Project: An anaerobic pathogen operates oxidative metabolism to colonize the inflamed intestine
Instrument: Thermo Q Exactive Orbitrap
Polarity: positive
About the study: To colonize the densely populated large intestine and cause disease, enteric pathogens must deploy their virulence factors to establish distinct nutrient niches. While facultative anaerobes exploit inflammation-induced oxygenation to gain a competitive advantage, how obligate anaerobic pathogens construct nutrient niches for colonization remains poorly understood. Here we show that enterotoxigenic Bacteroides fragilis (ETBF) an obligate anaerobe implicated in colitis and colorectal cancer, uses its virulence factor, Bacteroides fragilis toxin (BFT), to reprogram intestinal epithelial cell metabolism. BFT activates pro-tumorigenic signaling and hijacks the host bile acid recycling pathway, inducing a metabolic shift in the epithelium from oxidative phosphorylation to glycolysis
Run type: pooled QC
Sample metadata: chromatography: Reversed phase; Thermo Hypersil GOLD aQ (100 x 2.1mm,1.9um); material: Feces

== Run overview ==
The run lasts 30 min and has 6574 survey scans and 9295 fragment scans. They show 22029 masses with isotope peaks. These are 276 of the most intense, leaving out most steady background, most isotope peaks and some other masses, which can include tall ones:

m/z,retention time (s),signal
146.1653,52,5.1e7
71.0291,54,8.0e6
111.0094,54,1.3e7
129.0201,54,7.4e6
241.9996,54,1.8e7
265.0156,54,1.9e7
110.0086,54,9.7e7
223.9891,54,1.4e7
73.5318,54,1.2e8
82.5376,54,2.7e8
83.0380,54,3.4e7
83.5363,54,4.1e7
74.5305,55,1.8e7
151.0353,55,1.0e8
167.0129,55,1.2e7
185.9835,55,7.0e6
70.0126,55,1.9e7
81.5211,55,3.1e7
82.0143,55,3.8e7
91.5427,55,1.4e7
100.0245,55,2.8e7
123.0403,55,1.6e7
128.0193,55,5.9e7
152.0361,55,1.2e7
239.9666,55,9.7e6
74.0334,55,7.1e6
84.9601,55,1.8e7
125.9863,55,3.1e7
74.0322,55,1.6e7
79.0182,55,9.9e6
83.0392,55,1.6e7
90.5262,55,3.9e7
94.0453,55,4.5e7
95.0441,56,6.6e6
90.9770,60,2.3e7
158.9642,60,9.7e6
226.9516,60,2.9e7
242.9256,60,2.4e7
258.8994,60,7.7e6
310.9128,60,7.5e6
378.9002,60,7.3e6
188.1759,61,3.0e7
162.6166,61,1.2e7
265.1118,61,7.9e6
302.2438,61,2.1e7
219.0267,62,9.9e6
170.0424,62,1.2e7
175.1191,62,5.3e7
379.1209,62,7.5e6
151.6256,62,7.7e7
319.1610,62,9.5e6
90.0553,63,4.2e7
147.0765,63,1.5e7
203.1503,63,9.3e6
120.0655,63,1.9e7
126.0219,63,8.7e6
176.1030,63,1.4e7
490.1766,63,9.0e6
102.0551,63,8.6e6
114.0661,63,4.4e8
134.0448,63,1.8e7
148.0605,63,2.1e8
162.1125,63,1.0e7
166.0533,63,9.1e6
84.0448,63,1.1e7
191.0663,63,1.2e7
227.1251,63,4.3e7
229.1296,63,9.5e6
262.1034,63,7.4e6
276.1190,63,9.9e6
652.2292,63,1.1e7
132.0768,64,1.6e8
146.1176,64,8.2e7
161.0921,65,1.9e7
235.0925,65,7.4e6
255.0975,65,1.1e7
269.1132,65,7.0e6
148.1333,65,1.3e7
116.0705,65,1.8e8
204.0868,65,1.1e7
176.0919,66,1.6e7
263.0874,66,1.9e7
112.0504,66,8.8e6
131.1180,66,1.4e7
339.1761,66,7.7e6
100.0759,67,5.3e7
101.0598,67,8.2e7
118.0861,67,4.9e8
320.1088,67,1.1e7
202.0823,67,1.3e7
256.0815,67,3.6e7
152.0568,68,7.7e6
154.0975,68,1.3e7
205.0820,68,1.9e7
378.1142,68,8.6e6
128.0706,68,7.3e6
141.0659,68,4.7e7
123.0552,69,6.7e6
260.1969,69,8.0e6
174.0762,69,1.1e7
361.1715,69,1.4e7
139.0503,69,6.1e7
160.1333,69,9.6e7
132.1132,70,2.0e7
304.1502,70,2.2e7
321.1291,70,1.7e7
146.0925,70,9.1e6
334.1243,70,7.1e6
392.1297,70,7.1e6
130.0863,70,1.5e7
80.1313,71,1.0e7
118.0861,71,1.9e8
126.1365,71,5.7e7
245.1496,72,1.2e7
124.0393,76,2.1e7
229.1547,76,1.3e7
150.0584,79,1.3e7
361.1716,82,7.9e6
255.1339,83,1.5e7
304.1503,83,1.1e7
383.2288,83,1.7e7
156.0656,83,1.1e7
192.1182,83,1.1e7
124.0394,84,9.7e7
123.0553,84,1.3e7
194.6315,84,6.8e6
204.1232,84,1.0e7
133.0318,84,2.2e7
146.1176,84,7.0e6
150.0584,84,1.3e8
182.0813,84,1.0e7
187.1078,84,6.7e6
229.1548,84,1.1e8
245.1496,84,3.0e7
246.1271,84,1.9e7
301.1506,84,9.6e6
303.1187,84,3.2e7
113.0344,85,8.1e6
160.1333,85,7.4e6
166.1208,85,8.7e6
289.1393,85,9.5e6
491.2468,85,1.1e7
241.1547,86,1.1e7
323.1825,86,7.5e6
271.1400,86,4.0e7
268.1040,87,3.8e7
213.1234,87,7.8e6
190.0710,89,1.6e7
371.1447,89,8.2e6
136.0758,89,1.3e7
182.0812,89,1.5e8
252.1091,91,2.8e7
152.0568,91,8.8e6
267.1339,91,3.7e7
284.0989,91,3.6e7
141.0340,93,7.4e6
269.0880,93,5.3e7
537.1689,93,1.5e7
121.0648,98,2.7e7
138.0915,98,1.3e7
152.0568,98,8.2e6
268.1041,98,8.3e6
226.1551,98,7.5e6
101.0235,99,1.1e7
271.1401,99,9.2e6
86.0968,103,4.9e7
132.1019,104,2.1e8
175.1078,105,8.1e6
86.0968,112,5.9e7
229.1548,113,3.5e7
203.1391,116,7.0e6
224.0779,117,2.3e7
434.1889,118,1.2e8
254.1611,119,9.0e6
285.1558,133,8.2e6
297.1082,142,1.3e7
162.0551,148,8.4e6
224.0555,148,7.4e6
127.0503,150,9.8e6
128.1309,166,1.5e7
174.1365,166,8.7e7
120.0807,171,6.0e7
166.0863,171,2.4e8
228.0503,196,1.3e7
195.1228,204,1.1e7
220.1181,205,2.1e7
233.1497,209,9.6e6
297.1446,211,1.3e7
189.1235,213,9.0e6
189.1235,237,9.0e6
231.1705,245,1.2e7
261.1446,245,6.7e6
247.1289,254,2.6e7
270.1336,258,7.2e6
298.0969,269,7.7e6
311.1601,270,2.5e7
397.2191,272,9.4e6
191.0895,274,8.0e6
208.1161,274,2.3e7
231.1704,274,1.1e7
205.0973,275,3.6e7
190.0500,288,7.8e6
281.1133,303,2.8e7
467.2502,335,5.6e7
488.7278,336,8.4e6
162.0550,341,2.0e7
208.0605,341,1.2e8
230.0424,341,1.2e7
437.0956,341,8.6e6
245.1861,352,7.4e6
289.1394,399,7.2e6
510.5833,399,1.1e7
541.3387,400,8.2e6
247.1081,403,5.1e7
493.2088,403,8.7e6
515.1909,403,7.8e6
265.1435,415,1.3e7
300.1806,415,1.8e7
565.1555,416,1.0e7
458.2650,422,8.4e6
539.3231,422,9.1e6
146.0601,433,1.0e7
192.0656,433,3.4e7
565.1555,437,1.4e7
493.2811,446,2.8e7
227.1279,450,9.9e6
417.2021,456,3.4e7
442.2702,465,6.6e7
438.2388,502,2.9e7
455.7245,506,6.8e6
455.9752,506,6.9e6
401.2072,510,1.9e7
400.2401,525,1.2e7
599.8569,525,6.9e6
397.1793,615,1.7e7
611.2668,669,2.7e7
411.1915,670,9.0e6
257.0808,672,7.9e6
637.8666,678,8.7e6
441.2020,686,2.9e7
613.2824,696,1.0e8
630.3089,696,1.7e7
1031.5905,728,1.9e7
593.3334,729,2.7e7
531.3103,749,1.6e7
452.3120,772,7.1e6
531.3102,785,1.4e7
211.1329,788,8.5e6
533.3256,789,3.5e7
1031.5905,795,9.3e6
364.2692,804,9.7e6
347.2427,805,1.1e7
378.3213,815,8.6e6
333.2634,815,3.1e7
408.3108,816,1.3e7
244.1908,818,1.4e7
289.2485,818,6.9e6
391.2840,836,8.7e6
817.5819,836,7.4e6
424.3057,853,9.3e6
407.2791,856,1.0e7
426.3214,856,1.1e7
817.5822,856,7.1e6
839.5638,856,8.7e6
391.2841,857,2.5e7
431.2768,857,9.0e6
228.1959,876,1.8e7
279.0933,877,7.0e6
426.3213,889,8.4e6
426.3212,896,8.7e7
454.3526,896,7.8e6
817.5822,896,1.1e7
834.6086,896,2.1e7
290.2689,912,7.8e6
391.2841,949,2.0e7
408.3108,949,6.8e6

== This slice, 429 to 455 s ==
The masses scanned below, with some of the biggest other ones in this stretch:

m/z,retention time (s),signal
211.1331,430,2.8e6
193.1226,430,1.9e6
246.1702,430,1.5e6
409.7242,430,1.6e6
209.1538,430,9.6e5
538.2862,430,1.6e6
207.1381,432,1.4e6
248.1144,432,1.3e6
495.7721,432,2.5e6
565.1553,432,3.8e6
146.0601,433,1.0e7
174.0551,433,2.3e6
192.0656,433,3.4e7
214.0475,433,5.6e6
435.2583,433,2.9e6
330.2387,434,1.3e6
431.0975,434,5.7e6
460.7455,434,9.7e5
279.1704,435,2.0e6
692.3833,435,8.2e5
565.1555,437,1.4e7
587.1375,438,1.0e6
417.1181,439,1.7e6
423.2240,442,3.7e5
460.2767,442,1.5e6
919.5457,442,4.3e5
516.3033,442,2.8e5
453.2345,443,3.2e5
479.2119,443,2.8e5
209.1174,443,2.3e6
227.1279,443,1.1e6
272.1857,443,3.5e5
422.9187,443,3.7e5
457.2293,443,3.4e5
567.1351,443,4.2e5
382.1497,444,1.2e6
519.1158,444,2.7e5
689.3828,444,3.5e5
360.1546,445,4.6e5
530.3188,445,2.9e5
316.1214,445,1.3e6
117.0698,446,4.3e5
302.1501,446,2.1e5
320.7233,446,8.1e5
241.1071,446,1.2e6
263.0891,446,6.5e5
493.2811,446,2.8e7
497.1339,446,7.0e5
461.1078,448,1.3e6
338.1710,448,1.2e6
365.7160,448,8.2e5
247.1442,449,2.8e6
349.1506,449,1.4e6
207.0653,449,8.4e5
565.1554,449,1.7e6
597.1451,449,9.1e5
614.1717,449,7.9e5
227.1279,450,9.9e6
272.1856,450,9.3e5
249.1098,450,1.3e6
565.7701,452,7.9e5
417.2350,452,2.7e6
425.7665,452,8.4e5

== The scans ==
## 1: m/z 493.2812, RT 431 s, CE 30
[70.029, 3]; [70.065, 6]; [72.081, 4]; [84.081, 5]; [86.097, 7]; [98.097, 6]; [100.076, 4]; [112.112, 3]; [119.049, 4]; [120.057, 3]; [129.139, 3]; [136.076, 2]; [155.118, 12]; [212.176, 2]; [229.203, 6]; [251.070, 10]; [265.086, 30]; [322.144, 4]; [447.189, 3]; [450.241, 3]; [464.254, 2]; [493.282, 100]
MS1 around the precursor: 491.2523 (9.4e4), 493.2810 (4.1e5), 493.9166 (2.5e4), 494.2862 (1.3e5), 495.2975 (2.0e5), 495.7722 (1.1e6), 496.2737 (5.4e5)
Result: [M+H]+ of C28H36N4O4; a weak lead is O=C1C2c3cc(ccc3OC2c2ccc(O)cc2)C2CC(O)=NCCCN1CCCCNCCCN2 or something close to it.
Candidates for C28H36N4O4 [M+H]+, with the chance of each:
35% O=C1C2c3cc(ccc3OC2c2ccc(O)cc2)C2CC(O)=NCCCN1CCCCNCCCN2
12% O=C1CC2NCCCNCCCCN(CCCN1)C(=O)C=Cc1ccc(O)c(c1)Oc1ccc2cc1
11% O=C1CC2NCCCNCCCCN(CCCN1)C(=O)C1c3c(cccc32)OC1c1ccc(O)cc1
6% O=C1CC2NCCCCNCCCN(CCCN1)C(=O)C1c3cc2ccc3OC1c1ccc(O)cc1
36% none of these

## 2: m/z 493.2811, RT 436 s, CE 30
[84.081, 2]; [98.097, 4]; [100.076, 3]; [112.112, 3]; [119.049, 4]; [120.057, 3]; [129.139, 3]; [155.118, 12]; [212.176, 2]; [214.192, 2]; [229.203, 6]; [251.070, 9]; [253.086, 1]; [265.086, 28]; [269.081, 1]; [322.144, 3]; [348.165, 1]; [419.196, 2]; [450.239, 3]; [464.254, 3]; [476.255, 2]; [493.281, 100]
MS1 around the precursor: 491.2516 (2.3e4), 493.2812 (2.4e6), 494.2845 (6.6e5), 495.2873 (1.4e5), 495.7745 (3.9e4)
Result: [M+H]+ of C28H36N4O4; a weak lead is O=C1C2c3cc(ccc3OC2c2ccc(O)cc2)C2CC(O)=NCCCN1CCCCNCCCN2 or something close to it. Likely class: 2-arylbenzofuran flavonoids.
Candidates for C28H36N4O4 [M+H]+, with the chance of each:
35% O=C1C2c3cc(ccc3OC2c2ccc(O)cc2)C2CC(O)=NCCCN1CCCCNCCCN2
12% O=C1CC2NCCCNCCCCN(CCCN1)C(=O)C=Cc1ccc(O)c(c1)Oc1ccc2cc1
11% O=C1CC2NCCCNCCCCN(CCCN1)C(=O)C1c3c(cccc32)OC1c1ccc(O)cc1
6% O=C1CC2NCCCCNCCCN(CCCN1)C(=O)C1c3cc2ccc3OC1c1ccc(O)cc1
36% none of these

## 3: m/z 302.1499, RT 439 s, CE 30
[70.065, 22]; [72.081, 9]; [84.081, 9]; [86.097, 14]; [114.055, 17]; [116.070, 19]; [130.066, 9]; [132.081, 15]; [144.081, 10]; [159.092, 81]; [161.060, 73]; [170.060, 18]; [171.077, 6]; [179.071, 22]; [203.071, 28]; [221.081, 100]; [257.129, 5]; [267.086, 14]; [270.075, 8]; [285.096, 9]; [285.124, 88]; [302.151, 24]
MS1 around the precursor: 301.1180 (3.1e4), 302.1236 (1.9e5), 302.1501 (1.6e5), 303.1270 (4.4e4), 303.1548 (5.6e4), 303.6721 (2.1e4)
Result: Losses from the precursor: NH3 to 285.124. The ion is C16H20N3O3+. Likely class: Carboxylic acids and derivatives. The spectrum may be mixed.

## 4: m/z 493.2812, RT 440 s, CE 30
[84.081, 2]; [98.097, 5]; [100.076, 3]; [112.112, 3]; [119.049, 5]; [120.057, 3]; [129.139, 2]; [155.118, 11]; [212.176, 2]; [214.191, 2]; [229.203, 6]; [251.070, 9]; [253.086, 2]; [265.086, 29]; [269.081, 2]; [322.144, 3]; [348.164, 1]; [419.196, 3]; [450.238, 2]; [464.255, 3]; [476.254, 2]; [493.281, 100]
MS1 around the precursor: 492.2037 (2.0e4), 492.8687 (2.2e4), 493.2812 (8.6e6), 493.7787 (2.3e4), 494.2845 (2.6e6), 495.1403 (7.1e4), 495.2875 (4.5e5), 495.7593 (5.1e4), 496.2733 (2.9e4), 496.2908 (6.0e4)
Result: [M+H]+ of C28H36N4O4; a weak lead is O=C1C2c3cc(ccc3OC2c2ccc(O)cc2)C2CC(O)=NCCCN1CCCCNCCCN2 or something close to it.
Candidates for C28H36N4O4 [M+H]+, with the chance of each:
35% O=C1C2c3cc(ccc3OC2c2ccc(O)cc2)C2CC(O)=NCCCN1CCCCNCCCN2
12% O=C1CC2NCCCNCCCCN(CCCN1)C(=O)C=Cc1ccc(O)c(c1)Oc1ccc2cc1
11% O=C1CC2NCCCNCCCCN(CCCN1)C(=O)C1c3c(cccc32)OC1c1ccc(O)cc1
6% O=C1CC2NCCCCNCCCN(CCCN1)C(=O)C1c3cc2ccc3OC1c1ccc(O)cc1
36% none of these

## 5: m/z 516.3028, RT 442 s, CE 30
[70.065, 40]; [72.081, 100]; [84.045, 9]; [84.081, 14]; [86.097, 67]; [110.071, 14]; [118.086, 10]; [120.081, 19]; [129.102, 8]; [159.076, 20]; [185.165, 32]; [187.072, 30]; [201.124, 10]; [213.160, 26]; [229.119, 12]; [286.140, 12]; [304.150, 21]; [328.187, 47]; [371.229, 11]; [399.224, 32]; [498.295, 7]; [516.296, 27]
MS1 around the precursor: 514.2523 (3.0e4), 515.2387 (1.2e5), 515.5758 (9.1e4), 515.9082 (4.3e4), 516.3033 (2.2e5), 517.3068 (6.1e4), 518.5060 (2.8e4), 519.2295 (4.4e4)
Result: Likely formula C23H41N5O8 ([M+H]+, ion C23H42N5O8+).

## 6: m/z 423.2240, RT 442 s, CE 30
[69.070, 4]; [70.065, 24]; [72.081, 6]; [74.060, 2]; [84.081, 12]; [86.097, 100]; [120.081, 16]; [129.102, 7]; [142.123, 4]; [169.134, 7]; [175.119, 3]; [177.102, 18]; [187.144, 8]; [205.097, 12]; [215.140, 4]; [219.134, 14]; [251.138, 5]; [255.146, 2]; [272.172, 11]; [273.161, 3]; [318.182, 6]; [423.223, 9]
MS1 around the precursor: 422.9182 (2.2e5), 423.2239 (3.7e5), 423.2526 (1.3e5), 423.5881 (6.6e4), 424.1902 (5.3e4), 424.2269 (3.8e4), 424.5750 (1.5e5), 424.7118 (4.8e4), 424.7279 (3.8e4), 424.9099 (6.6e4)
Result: Likely formula C20H30N4O6 ([M+H]+, ion C20H31N4O6+). The spectrum may be mixed.

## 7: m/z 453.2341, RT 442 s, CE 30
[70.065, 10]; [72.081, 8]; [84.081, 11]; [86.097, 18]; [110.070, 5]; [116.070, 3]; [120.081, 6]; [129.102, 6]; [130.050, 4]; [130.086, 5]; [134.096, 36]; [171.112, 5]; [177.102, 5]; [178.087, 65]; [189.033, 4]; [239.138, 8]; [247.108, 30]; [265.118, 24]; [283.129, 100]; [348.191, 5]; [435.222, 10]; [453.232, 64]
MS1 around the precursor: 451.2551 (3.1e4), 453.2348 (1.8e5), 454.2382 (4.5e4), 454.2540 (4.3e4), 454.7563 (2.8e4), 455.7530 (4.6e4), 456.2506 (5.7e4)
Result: Low-mass fragments fit 134.096 C9H12N+, 86.097 C5H12N+, 84.081 C5H10N+, 72.081 C4H10N+, 70.065 C4H8N+. Candidate ion formulas, none certain: C21H33N4O7+ 0.52. If right, neutral C21H32N4O7, [M+H]+.

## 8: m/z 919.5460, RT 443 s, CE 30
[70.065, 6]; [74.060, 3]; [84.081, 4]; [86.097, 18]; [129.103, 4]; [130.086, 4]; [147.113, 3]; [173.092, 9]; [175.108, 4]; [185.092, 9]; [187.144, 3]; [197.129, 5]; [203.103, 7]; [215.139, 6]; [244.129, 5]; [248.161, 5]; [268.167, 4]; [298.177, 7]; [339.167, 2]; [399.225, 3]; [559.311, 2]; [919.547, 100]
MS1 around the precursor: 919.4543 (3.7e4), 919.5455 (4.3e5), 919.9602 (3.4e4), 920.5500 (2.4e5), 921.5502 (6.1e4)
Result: Best ion formula, uncertain: C40H75N10O14+. This ion alone may not settle the call.

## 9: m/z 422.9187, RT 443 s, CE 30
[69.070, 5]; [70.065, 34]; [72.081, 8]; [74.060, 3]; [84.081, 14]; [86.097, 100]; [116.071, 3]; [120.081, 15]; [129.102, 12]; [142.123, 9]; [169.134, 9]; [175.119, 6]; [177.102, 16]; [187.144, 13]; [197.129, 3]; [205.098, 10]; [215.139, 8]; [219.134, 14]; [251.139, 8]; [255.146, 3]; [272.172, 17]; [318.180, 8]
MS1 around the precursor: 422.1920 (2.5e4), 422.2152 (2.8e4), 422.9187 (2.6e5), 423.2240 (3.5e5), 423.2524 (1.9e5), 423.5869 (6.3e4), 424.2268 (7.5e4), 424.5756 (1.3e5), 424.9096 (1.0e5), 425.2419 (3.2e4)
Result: Low-mass fragments fit 129.102 C6H13N2O+, 120.081 C8H10N+, 86.097 C5H12N+, 84.081 C5H10N+, 70.065 C4H8N+. The spectrum may be mixed.

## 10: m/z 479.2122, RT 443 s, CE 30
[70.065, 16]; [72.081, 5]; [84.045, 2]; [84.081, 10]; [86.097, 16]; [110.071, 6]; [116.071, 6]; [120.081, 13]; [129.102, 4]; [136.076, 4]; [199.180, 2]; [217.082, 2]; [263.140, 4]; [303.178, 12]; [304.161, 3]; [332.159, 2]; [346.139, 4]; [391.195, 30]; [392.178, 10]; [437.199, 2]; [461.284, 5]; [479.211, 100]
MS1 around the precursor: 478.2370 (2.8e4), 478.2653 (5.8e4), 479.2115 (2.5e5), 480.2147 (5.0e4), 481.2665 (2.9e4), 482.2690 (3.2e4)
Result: Best ion formula, uncertain: C20H32N4NaO8+. This ion alone may not settle the call.

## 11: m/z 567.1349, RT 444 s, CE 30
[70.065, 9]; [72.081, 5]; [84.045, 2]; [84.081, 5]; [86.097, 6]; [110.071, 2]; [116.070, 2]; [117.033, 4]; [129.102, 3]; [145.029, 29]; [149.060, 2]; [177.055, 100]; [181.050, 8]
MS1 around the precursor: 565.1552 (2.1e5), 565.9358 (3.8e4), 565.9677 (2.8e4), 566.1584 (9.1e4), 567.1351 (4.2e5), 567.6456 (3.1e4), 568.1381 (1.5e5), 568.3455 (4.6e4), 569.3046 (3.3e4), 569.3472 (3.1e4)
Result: Low-mass fragments fit 86.097 C5H12N+, 84.081 C5H10N+, 70.065 C4H8N+.

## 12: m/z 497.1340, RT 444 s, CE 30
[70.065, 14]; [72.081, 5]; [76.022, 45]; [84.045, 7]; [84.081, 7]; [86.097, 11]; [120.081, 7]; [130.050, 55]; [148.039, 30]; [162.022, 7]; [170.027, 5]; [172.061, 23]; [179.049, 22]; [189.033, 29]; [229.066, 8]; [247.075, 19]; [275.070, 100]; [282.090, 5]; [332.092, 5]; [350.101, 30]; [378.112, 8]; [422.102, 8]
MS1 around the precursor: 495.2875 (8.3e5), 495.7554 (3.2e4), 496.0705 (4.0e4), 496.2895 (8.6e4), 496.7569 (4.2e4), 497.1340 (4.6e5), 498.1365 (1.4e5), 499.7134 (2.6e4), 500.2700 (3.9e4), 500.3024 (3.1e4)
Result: Likely formula C20H24N4O9S ([M+H]+, ion C20H25N4O9S+).
Candidates for C20H24N4O9S [M+H]+, with the chance of each:
17% CC(=O)NC(CCC(=O)NC(CSC(=O)c1ccccc1NC=O)C(=O)NCC(=O)O)C(=O)O (in silico)
83% none of these

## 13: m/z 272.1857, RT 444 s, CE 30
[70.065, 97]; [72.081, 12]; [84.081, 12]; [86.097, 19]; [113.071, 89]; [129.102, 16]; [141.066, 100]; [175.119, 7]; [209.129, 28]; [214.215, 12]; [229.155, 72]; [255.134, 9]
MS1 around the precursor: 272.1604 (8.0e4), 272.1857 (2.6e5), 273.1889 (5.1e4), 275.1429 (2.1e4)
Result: Best ion formula, uncertain: C14H26NO4+. This spectrum alone may not be enough to confirm it. Some main peaks are unassigned, so the spectrum may be mixed.

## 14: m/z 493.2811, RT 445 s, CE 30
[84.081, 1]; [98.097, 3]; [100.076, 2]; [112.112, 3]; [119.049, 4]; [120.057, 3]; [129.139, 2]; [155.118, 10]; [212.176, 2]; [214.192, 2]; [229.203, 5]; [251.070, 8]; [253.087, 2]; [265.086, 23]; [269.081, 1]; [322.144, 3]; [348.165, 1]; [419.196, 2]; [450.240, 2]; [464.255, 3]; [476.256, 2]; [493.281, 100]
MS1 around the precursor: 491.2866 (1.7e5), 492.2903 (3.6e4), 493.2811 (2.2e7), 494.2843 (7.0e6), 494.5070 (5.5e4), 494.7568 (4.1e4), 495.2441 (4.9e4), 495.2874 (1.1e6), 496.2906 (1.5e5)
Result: [M+H]+ of C28H36N4O4; a weak lead is O=C1C2c3cc(ccc3OC2c2ccc(O)cc2)C2CC(O)=NCCCN1CCCCNCCCN2 or something close to it.
Candidates for C28H36N4O4 [M+H]+, with the chance of each:
35% O=C1C2c3cc(ccc3OC2c2ccc(O)cc2)C2CC(O)=NCCCN1CCCCNCCCN2
12% O=C1CC2NCCCNCCCCN(CCCN1)C(=O)C=Cc1ccc(O)c(c1)Oc1ccc2cc1
11% O=C1CC2NCCCNCCCCN(CCCN1)C(=O)C1c3c(cccc32)OC1c1ccc(O)cc1
6% O=C1CC2NCCCCNCCCN(CCCN1)C(=O)C1c3cc2ccc3OC1c1ccc(O)cc1
36% none of these

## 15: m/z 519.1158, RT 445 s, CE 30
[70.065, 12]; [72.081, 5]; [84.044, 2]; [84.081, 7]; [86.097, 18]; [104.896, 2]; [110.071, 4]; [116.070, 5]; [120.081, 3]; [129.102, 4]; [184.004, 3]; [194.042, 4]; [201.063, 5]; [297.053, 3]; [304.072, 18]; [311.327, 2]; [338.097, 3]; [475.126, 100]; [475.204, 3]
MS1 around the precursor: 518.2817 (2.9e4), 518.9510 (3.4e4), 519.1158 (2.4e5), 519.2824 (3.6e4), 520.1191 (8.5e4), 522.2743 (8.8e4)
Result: Losses from the precursor: CO2 to 475.126. Best ion formula, uncertain: C20H24N4NaO9S+.

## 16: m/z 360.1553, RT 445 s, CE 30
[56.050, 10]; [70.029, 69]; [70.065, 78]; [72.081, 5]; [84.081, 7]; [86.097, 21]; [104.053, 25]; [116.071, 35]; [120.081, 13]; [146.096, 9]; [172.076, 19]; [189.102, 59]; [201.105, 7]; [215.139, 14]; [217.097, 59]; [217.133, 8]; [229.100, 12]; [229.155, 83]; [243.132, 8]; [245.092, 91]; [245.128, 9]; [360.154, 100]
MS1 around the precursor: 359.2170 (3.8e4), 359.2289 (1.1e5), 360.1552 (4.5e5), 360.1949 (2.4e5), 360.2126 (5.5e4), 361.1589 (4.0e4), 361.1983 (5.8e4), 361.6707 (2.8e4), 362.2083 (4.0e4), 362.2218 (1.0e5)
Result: Best ion formula, uncertain: C18H22N3O5+. This spectrum alone may not be enough to confirm it.

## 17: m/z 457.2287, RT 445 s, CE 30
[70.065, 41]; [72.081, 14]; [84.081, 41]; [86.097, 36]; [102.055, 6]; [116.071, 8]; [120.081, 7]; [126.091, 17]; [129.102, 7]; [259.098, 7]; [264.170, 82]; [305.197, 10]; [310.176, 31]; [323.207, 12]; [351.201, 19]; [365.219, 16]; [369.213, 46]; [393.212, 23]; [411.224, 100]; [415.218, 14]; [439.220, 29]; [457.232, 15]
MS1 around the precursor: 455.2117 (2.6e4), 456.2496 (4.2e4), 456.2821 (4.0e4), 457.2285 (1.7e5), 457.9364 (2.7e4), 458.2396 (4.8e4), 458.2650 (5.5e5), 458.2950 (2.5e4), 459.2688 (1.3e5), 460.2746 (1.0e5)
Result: Losses from the precursor: C2H2O to 415.218, CH2O2 to 411.224, CH2O2 + H2O to 393.212. Likely formula C20H32N4O8 ([M+H]+, ion C20H33N4O8+).
Candidates for C20H32N4O8 [M+H]+, with the chance of each:
12% CC(=O)NC(CCCCN1CC(=O)N(CCCCC(NC(C)=O)C(=O)O)CC1=O)C(=O)O (in silico)
88% none of these

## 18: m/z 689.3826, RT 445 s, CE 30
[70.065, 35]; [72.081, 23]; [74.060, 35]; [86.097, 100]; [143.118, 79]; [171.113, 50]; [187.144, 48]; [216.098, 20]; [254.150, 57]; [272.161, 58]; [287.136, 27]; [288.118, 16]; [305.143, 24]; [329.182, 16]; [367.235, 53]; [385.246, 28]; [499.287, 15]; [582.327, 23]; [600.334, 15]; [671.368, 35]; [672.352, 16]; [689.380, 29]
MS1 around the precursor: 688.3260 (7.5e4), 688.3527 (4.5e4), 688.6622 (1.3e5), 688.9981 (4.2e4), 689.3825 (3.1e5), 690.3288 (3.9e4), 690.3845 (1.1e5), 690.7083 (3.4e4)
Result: Likely formula C29H52N8O11 ([M+H]+, ion C29H53N8O11+).

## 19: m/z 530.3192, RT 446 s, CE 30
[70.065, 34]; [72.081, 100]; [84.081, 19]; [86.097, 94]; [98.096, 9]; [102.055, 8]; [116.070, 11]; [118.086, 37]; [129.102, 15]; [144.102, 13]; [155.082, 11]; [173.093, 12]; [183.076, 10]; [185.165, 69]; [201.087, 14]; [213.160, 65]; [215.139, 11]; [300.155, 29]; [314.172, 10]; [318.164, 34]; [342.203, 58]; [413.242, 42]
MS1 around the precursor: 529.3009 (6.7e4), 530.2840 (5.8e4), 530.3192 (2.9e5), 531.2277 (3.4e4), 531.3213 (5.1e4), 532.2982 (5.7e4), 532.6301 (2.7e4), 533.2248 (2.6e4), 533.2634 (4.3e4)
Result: Likely formula C24H43N5O8 ([M+H]+, ion C24H44N5O8+).

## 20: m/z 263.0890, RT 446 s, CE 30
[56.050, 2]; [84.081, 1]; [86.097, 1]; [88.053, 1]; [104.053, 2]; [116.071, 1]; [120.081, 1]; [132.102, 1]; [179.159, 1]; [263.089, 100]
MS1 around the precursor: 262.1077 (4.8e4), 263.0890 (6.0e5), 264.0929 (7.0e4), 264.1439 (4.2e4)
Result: Low-mass fragments fit 132.102 C6H14NO2+, 120.081 C8H10N+, 116.071 C5H10NO2+, 84.081 C5H10N+, 56.050 C3H6N+.

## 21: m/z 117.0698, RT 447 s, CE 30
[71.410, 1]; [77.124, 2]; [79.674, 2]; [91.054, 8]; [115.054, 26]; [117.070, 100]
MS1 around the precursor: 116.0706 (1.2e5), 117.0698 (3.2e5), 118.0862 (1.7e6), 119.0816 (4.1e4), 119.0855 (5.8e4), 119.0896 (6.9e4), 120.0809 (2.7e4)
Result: The ion is C9H9+.

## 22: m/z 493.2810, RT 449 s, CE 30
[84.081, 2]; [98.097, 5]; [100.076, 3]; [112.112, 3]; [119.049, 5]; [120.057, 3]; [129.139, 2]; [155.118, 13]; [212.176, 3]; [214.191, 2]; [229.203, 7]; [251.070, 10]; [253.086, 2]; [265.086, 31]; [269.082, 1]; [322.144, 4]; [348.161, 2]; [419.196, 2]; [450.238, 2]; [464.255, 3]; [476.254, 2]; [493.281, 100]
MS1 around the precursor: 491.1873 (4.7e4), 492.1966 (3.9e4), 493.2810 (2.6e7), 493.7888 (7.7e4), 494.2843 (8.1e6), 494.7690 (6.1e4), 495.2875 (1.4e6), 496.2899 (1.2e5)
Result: [M+H]+ of C28H36N4O4; a weak lead is O=C1C2c3cc(ccc3OC2c2ccc(O)cc2)C2CC(O)=NCCCN1CCCCNCCCN2 or something close to it. Likely class: 2-arylbenzofuran flavonoids.
Candidates for C28H36N4O4 [M+H]+, with the chance of each:
35% O=C1C2c3cc(ccc3OC2c2ccc(O)cc2)C2CC(O)=NCCCN1CCCCNCCCN2
12% O=C1CC2NCCCNCCCCN(CCCN1)C(=O)C=Cc1ccc(O)c(c1)Oc1ccc2cc1
11% O=C1CC2NCCCNCCCCN(CCCN1)C(=O)C1c3c(cccc32)OC1c1ccc(O)cc1
6% O=C1CC2NCCCCNCCCN(CCCN1)C(=O)C1c3cc2ccc3OC1c1ccc(O)cc1
36% none of these

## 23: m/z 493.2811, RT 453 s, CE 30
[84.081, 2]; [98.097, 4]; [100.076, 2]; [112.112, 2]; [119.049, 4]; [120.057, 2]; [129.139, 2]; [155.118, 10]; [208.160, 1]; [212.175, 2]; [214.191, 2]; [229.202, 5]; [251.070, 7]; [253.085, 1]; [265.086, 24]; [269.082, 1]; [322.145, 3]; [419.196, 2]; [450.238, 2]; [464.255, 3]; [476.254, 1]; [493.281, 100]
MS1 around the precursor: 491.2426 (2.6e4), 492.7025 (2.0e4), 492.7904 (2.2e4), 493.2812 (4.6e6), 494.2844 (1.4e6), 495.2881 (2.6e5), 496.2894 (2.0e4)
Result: [M+H]+ of C28H36N4O4; a weak lead is O=C1C2c3cc(ccc3OC2c2ccc(O)cc2)C2CC(O)=NCCCN1CCCCNCCCN2 or something close to it. Likely class: 2-arylbenzofuran flavonoids.
Candidates for C28H36N4O4 [M+H]+, with the chance of each:
35% O=C1C2c3cc(ccc3OC2c2ccc(O)cc2)C2CC(O)=NCCCN1CCCCNCCCN2
12% O=C1CC2NCCCNCCCCN(CCCN1)C(=O)C=Cc1ccc(O)c(c1)Oc1ccc2cc1
11% O=C1CC2NCCCNCCCCN(CCCN1)C(=O)C1c3c(cccc32)OC1c1ccc(O)cc1
6% O=C1CC2NCCCCNCCCN(CCCN1)C(=O)C1c3cc2ccc3OC1c1ccc(O)cc1
36% none of these

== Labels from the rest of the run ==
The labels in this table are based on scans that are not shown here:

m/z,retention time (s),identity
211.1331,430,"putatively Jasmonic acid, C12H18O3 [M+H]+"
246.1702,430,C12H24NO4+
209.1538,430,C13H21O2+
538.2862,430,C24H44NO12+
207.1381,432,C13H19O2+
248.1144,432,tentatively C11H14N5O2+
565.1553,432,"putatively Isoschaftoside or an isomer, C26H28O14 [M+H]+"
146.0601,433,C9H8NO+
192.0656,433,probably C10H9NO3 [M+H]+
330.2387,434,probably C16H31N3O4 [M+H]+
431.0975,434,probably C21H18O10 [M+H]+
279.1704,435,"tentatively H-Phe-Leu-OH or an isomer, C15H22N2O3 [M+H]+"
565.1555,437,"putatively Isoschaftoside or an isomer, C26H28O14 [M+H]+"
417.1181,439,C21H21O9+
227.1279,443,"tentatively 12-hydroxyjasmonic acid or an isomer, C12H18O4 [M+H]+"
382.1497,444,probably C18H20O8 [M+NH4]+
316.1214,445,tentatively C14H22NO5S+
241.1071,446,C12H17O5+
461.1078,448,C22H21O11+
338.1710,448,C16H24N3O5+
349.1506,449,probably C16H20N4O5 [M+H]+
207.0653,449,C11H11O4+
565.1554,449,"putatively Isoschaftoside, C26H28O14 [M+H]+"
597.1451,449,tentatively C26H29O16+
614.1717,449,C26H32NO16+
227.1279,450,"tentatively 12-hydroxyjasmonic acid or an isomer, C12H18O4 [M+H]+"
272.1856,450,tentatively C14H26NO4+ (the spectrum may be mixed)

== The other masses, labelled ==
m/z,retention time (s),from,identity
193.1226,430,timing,probably [M+H-H2O]+ of the molecule that gives 211.1331 (putatively Jasmonic acid)
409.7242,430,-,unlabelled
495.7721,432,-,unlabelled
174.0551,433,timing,probably [M+H-H2O]+ of the molecule that gives 192.0656 (C10H9NO3)
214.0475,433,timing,probably [M+Na]+ of the molecule that gives 192.0656 (C10H9NO3)
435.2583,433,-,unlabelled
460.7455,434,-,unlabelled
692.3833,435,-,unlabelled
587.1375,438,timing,probably [M+Na]+ of the molecule that gives 565.1555 (putatively Isoschaftoside or an isomer)
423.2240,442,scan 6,probably C20H30N4O6 [M+H]+ (the spectrum may be mixed)
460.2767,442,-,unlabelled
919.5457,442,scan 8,tentatively C40H75N10O14+
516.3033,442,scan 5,probably C23H41N5O8 [M+H]+
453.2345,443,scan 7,unlabelled
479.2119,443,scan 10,tentatively C20H32N4NaO8+
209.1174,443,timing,probably [M+H-H2O]+ of the molecule that gives 227.1279 (tentatively 12-hydroxyjasmonic acid or an isomer)
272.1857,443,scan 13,tentatively C14H26NO4+ (the spectrum may be mixed)
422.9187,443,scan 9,unlabelled
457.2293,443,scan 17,probably C20H32N4O8 [M+H]+
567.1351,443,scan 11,unlabelled
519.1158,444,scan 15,tentatively C20H24N4NaO9S+
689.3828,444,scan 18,probably C29H52N8O11 [M+H]+
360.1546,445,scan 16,tentatively C18H22N3O5+
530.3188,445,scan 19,probably C24H43N5O8 [M+H]+
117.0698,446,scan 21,probably C9H9+
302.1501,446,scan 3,C16H20N3O3+ (the spectrum may be mixed)
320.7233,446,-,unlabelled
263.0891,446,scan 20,unlabelled
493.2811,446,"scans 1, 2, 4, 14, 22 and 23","tentatively O=C1C2c3cc(ccc3OC2c2ccc(O)cc2)C2CC(O)=NCCCN1CCCCNCCCN2 or an isomer, C28H36N4O4 [M+H]+"
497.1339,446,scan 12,probably C20H24N4O9S [M+H]+
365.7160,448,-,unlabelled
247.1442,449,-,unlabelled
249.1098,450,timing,probably [M+Na]+ of the molecule that gives 227.1279 (tentatively 12-hydroxyjasmonic acid or an isomer)
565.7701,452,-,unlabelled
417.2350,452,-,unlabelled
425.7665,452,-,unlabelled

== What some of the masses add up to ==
- At 430 s, 2 masses probably come from one molecule, putatively Jasmonic acid (C12H18O3): 211.1331 [M+H]+ and 193.1226 [M+H-H2O]+.
- At 433 s, 3 masses probably come from one molecule, C10H9NO3: 192.0656 [M+H]+, 214.0475 [M+Na]+ and 174.0551 [M+H-H2O]+.
- At 437 s, 2 masses probably come from one molecule, putatively Isoschaftoside or an isomer (C26H28O14): 565.1555 [M+H]+ and 587.1375 [M+Na]+.
- At 443 s, 2 masses probably come from one molecule, tentatively 12-hydroxyjasmonic acid or an isomer (C12H18O4): 227.1279 [M+H]+ and 209.1174 [M+H-H2O]+.
- At 450 s, 2 masses probably come from one molecule, tentatively 12-hydroxyjasmonic acid or an isomer (C12H18O4): 227.1279 [M+H]+ and 249.1098 [M+Na]+.